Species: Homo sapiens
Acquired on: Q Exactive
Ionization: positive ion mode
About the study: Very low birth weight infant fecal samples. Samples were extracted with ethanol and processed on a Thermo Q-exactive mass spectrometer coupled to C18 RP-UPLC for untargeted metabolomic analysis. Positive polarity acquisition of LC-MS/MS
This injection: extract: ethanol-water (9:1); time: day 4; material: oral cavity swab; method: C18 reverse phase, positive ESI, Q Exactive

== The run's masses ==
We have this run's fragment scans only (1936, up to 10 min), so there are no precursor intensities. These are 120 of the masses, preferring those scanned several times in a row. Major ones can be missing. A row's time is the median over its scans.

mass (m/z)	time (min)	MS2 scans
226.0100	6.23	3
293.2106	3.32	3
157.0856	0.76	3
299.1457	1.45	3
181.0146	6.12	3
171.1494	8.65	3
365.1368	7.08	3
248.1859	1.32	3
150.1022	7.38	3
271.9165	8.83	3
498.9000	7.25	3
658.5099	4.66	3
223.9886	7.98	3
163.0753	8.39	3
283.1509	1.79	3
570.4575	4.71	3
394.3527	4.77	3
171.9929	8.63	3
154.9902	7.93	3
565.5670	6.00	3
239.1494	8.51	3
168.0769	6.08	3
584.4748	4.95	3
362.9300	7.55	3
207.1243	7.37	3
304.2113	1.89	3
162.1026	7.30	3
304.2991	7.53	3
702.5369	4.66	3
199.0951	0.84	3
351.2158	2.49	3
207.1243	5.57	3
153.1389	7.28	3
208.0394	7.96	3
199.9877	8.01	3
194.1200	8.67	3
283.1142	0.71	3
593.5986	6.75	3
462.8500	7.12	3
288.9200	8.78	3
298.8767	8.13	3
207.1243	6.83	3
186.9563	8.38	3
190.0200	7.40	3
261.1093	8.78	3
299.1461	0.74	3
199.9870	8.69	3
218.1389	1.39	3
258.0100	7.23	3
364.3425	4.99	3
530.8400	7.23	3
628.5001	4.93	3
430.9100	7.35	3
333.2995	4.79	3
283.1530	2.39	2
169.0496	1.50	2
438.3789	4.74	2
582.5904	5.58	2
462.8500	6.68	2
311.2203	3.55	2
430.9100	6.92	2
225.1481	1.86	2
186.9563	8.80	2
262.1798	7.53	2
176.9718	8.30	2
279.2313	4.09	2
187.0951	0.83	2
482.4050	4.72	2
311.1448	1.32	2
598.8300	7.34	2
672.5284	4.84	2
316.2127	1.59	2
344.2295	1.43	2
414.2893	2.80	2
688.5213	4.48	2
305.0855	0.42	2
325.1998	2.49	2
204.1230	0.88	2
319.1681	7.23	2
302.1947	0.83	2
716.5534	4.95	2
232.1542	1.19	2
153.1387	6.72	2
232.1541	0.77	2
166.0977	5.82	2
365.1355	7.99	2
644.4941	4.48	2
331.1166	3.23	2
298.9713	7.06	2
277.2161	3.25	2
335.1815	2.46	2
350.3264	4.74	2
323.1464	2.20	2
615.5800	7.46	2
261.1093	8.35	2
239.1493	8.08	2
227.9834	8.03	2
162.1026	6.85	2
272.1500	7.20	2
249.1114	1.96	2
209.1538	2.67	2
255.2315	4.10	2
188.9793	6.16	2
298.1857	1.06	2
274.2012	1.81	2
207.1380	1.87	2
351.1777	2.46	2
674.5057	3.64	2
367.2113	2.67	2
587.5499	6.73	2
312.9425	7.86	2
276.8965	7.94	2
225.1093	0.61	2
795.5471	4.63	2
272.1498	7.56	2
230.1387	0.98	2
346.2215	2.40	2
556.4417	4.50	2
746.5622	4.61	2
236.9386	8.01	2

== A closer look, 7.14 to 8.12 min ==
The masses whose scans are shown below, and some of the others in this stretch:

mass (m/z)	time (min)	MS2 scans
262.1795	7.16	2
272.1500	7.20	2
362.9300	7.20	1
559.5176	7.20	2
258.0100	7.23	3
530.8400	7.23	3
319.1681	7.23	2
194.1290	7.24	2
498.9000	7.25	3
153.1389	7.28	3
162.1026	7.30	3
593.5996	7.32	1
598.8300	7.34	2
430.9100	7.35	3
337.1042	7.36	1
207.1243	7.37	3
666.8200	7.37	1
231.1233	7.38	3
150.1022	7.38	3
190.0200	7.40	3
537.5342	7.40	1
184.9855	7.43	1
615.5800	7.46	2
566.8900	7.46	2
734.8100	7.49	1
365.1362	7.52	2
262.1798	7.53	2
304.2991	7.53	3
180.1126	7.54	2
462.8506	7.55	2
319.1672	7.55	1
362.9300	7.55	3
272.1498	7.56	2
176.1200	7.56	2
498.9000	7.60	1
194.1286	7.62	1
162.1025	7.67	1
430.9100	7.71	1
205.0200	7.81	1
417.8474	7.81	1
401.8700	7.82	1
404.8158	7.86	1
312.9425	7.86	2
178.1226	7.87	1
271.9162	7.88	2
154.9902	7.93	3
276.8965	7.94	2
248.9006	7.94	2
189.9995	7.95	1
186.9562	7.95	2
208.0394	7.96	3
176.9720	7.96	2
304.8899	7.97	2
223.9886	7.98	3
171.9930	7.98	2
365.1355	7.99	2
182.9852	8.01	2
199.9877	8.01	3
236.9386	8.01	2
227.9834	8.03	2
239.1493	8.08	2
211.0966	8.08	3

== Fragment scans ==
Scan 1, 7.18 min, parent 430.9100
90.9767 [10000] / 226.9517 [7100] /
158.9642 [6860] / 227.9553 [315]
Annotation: Reads as salt cluster ion. Confidence 0.80.

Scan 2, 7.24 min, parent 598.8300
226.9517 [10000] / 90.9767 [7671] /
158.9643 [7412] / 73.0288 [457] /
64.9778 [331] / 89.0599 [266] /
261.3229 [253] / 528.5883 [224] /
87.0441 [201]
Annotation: Reads as inorganic or metal-containing ion. Confidence 0.80.

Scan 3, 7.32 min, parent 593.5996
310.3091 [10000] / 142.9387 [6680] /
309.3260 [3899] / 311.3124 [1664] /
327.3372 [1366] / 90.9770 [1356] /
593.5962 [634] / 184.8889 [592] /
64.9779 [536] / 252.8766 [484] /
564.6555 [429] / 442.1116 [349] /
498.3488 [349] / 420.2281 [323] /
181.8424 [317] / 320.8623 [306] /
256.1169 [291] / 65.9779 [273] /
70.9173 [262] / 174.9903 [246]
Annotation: [M+H]+ of C38H76N2O2; a weak lead is CCCCCCCCCCCCCCCCCC(=O)NCCNC(=O)CCCCCCCCCCCCCCCCC or something close to it. A better scan would help confirm this. Confidence 0.57.
Peak formulas, by exact mass:
  309.3260 = C20H41N2+
  310.3091 = C20H40NO+
  327.3372 = C20H43N2O+
  593.5962 = precursor

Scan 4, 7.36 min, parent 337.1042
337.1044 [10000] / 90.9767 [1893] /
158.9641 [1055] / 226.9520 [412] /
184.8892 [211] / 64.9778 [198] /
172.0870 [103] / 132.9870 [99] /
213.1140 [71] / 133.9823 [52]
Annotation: Ion formula probably C18H18NaO5+. This ion alone may not settle the call.

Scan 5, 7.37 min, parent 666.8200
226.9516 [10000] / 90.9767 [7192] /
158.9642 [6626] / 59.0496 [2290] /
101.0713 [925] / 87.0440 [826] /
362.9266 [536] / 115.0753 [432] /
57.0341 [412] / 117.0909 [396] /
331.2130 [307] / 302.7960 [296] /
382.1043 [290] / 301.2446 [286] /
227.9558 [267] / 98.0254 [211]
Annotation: Reads as inorganic or metal-containing ion. Confidence 0.80.

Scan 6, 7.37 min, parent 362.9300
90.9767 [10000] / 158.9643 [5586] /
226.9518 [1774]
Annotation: Reads as salt cluster ion. Confidence 0.97.

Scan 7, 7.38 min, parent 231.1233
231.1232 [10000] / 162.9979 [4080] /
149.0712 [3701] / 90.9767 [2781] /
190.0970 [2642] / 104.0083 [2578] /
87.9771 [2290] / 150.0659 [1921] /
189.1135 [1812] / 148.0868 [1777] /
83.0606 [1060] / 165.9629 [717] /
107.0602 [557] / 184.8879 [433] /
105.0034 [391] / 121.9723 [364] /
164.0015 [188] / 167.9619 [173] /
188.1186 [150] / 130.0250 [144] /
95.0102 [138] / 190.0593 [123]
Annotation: Ion formula probably C12H15N4O+. This spectrum alone may not be enough to confirm it. Confidence 0.81.
Peak formulas, by exact mass:
  83.0606 = C4H7N2+
  107.0602 = C6H7N2+
  148.0868 = C8H10N3+
  149.0712 = C8H9N2O+
  150.0659 = C7H8N3O+
  189.1135 = C10H13N4+
  190.0970 = C10H12N3O+
  231.1232 = precursor

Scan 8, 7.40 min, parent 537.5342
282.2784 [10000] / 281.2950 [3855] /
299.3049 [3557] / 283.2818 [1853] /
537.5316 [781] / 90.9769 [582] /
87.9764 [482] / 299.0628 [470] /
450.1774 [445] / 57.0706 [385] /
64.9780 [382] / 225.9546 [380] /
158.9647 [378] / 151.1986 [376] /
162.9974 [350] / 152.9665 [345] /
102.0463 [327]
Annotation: [M+H]+ of C34H68N2O2; a weak lead is N-[2-(hexadecanoylamino)ethyl]hexadecanamide, CCCCCCCCCCCCCCCC(=O)NCCNC(=O)CCCCCCCCCCCCCCC or something close to it. Confidence 0.66. Likely class: Fatty Acyls.
Peak formulas, by exact mass:
  281.2950 = C18H37N2+
  282.2784 = C18H36NO+
  299.3049 = C18H39N2O+
  537.5316 = precursor

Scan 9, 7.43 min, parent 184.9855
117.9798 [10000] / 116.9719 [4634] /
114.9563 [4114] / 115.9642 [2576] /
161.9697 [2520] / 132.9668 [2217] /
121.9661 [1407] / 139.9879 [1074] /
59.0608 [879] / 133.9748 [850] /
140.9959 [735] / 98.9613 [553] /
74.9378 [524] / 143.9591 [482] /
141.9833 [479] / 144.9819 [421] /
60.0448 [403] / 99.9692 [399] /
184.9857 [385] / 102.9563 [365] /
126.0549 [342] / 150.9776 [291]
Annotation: Reads as inorganic or metal-containing ion. Confidence 0.80.

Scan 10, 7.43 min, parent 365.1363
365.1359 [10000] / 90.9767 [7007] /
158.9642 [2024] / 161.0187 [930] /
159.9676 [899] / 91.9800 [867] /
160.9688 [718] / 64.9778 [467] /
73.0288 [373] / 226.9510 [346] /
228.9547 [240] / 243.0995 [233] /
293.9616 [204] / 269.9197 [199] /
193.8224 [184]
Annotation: Composition C20H22NaO5+; not identified further. This ion alone may not settle the call.

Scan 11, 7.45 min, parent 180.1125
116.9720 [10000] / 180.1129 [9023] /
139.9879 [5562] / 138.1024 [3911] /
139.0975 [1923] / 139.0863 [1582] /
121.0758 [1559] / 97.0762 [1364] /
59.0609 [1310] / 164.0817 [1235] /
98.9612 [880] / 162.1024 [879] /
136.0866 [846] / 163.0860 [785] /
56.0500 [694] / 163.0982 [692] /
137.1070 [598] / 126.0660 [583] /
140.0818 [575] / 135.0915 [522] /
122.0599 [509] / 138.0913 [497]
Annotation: Likely formula C9H13N3O ([M+H]+, ion C9H14N3O+).

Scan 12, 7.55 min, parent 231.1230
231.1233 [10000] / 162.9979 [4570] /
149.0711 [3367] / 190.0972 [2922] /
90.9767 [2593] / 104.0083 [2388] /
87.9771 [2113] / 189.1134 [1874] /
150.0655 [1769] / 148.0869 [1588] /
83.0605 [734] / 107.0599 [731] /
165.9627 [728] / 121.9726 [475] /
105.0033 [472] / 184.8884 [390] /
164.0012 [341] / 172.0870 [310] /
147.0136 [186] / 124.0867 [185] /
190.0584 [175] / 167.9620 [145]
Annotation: Ion formula probably C12H15N4O+. A better scan would help confirm this.

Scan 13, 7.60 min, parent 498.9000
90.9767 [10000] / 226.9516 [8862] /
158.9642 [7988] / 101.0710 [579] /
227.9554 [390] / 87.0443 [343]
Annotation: Reads as salt cluster ion. Confidence 0.96.

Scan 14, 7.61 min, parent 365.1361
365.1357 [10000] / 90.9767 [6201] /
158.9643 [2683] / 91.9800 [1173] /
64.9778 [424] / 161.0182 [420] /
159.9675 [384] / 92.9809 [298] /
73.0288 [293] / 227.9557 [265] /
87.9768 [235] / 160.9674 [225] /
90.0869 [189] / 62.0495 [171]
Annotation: Ion formula probably C20H22NaO5+. This ion alone may not settle the call. Much of the strong signal is not assigned to this ion.

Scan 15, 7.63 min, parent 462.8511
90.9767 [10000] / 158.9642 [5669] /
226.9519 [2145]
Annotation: Likely salt cluster ion: C4H8O10Cl2Na6K+. Confidence 0.87.

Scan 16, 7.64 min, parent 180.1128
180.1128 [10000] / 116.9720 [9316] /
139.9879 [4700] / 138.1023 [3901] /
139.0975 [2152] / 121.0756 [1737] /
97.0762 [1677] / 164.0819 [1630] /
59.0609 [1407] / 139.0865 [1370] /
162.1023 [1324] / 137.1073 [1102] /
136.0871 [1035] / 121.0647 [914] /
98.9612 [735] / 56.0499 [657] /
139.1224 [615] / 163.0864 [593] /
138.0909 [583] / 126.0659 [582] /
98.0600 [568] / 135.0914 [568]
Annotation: Likely formula C9H13N3O ([M+H]+, ion C9H14N3O+).

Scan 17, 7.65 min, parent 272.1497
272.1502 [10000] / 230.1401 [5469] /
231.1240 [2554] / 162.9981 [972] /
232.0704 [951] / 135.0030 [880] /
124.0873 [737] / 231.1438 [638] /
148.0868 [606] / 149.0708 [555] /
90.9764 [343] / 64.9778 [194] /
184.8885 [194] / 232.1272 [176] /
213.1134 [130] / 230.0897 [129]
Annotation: Ion formula probably C14H18N5O+. This ion alone may not settle the call. Confidence 0.85.
Peak formulas, by exact mass:
  124.0873 = C6H10N3+
  148.0868 = C8H10N3+
  149.0708 = C8H9N2O+
  230.1401 = C12H16N5+
  231.1240 = C12H15N4O+
  272.1502 = precursor

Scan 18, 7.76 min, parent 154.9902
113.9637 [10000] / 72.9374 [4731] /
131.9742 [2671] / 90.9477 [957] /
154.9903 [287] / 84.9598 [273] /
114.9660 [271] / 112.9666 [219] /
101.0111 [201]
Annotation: Reads as inorganic or metal-containing ion. Confidence 0.80.

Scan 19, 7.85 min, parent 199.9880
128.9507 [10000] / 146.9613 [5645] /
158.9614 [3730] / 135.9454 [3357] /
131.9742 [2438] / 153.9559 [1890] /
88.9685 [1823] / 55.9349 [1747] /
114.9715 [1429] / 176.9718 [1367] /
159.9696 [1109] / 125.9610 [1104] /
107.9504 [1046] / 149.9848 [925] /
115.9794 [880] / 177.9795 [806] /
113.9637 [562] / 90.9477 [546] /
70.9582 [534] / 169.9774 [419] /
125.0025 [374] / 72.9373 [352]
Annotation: Reads as inorganic or metal-containing ion. Confidence 0.80.

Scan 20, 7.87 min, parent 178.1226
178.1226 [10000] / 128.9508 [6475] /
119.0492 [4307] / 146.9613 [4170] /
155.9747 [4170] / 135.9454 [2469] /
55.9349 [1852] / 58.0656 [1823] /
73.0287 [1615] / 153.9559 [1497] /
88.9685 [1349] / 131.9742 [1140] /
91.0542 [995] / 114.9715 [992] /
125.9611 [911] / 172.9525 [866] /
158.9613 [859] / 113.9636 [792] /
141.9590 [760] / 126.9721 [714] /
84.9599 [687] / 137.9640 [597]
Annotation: Composition C11H16NO+; not identified further. Much of the strong signal is not assigned to this ion.

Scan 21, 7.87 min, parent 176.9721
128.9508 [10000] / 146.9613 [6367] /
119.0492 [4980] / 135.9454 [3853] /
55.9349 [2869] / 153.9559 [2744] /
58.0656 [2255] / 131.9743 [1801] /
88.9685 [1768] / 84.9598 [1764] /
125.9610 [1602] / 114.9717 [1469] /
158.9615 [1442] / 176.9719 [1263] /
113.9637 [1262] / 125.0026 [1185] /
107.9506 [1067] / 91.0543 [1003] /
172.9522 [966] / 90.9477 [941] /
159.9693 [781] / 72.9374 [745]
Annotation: Reads as inorganic or metal-containing ion. Confidence 0.80.

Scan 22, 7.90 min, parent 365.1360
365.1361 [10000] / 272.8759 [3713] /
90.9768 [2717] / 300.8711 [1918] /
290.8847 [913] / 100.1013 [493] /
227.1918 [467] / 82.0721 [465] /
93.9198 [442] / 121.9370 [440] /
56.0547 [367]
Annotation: Ion formula probably C20H22NaO5+. This ion alone may not settle the call.

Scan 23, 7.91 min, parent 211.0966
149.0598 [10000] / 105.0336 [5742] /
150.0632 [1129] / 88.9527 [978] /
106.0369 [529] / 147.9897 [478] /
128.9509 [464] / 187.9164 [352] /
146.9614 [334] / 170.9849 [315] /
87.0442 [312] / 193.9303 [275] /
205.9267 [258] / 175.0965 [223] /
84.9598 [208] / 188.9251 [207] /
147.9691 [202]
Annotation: Likely formula C11H14O4 ([M+H]+, ion C11H15O4+). A better scan would help confirm this. Confidence 0.89.
Ranked candidates for C11H14O4 [M+H]+:
  2-(2-Hydroxyethoxy)ethyl benzoate, O=C(OCCOCCO)c1ccccc1, p=0.18
  2-(methoxymethoxy)ethyl benzoate, COCOCCOC(=O)c1ccccc1, p=0.04
  not listed, p=0.78
Peak formulas, by exact mass:
  105.0336 = C7H5O+
  149.0598 = C9H9O2+

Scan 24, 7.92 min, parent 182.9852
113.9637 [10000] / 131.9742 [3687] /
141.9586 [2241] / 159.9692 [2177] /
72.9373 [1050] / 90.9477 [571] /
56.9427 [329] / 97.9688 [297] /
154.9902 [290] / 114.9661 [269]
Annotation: Reads as inorganic or metal-containing ion. Confidence 0.80.

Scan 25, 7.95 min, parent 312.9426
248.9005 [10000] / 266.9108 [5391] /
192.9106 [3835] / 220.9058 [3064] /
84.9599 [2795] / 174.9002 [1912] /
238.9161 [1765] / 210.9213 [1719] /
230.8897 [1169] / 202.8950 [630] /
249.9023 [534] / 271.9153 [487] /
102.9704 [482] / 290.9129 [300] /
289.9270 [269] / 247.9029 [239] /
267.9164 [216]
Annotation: Reads as inorganic or metal-containing ion. Confidence 0.80.

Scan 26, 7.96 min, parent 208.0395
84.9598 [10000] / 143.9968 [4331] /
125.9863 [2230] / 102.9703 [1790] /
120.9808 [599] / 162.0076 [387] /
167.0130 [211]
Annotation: Likely calcium adduct ion: CaC7H10N3O2+. Confidence 0.80.

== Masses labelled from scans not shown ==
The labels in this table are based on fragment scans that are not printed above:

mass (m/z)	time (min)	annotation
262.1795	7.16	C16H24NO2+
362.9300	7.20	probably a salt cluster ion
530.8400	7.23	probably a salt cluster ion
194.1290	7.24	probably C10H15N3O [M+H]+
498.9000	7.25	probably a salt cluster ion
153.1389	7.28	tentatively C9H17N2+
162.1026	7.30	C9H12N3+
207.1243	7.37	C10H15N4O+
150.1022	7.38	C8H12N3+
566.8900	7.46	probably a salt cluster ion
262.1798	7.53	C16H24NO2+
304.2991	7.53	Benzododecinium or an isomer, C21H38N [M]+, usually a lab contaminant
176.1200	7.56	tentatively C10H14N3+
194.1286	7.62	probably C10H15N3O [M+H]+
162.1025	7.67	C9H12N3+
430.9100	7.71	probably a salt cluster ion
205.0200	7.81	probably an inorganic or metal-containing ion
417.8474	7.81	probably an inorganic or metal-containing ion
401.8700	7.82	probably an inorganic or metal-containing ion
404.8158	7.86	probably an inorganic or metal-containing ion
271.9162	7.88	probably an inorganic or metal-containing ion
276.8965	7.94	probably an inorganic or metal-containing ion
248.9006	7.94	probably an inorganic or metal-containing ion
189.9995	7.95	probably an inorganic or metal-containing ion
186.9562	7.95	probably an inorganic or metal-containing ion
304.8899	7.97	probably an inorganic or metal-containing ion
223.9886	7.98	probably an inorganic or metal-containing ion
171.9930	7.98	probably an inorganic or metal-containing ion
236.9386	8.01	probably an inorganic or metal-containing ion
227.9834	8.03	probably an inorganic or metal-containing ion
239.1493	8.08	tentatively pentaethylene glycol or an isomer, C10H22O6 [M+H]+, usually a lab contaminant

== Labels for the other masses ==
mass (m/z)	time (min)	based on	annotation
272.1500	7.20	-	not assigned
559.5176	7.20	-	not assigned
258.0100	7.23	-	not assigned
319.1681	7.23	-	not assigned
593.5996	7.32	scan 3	tentatively CCCCCCCCCCCCCCCCCC(=O)NCCNC(=O)CCCCCCCCCCCCCCCCC or an isomer, C38H76N2O2 [M+H]+, usually a lab contaminant
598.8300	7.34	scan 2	probably an inorganic or metal-containing ion
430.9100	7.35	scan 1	probably a salt cluster ion
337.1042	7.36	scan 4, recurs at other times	tentatively C18H18NaO5+ (perhaps background, or a peak's tail)
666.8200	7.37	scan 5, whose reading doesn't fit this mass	not assigned
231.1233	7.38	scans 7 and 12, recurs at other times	tentatively C12H15N4O+ (perhaps background, or a peak's tail)
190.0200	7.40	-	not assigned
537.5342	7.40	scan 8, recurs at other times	tentatively N-[2-(hexadecanoylamino)ethyl]hexadecanamide or an isomer, C34H68N2O2 [M+H]+, usually a lab contaminant (perhaps background, or a peak's tail)
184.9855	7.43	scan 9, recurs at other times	probably an inorganic or metal-containing ion (perhaps background, or a peak's tail)
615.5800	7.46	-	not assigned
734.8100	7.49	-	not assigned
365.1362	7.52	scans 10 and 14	probably C20H22NaO5+
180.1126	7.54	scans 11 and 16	probably C9H13N3O [M+H]+
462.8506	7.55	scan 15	probably a salt cluster ion
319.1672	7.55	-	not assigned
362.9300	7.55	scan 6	probably a salt cluster ion
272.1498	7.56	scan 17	tentatively C14H18N5O+
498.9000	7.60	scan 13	probably a salt cluster ion
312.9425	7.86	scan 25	probably an inorganic or metal-containing ion
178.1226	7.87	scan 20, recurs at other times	probably C11H16NO+ (the spectrum may be mixed) (perhaps background, or a peak's tail)
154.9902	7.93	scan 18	probably an inorganic or metal-containing ion
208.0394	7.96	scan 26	probably a calcium adduct ion
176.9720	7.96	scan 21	probably an inorganic or metal-containing ion
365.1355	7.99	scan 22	tentatively C20H22NaO5+
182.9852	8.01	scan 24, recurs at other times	probably an inorganic or metal-containing ion (perhaps background, or a peak's tail)
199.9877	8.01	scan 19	probably an inorganic or metal-containing ion
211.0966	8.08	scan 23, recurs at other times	probably C11H14O4 [M+H]+ (perhaps background, or a peak's tail)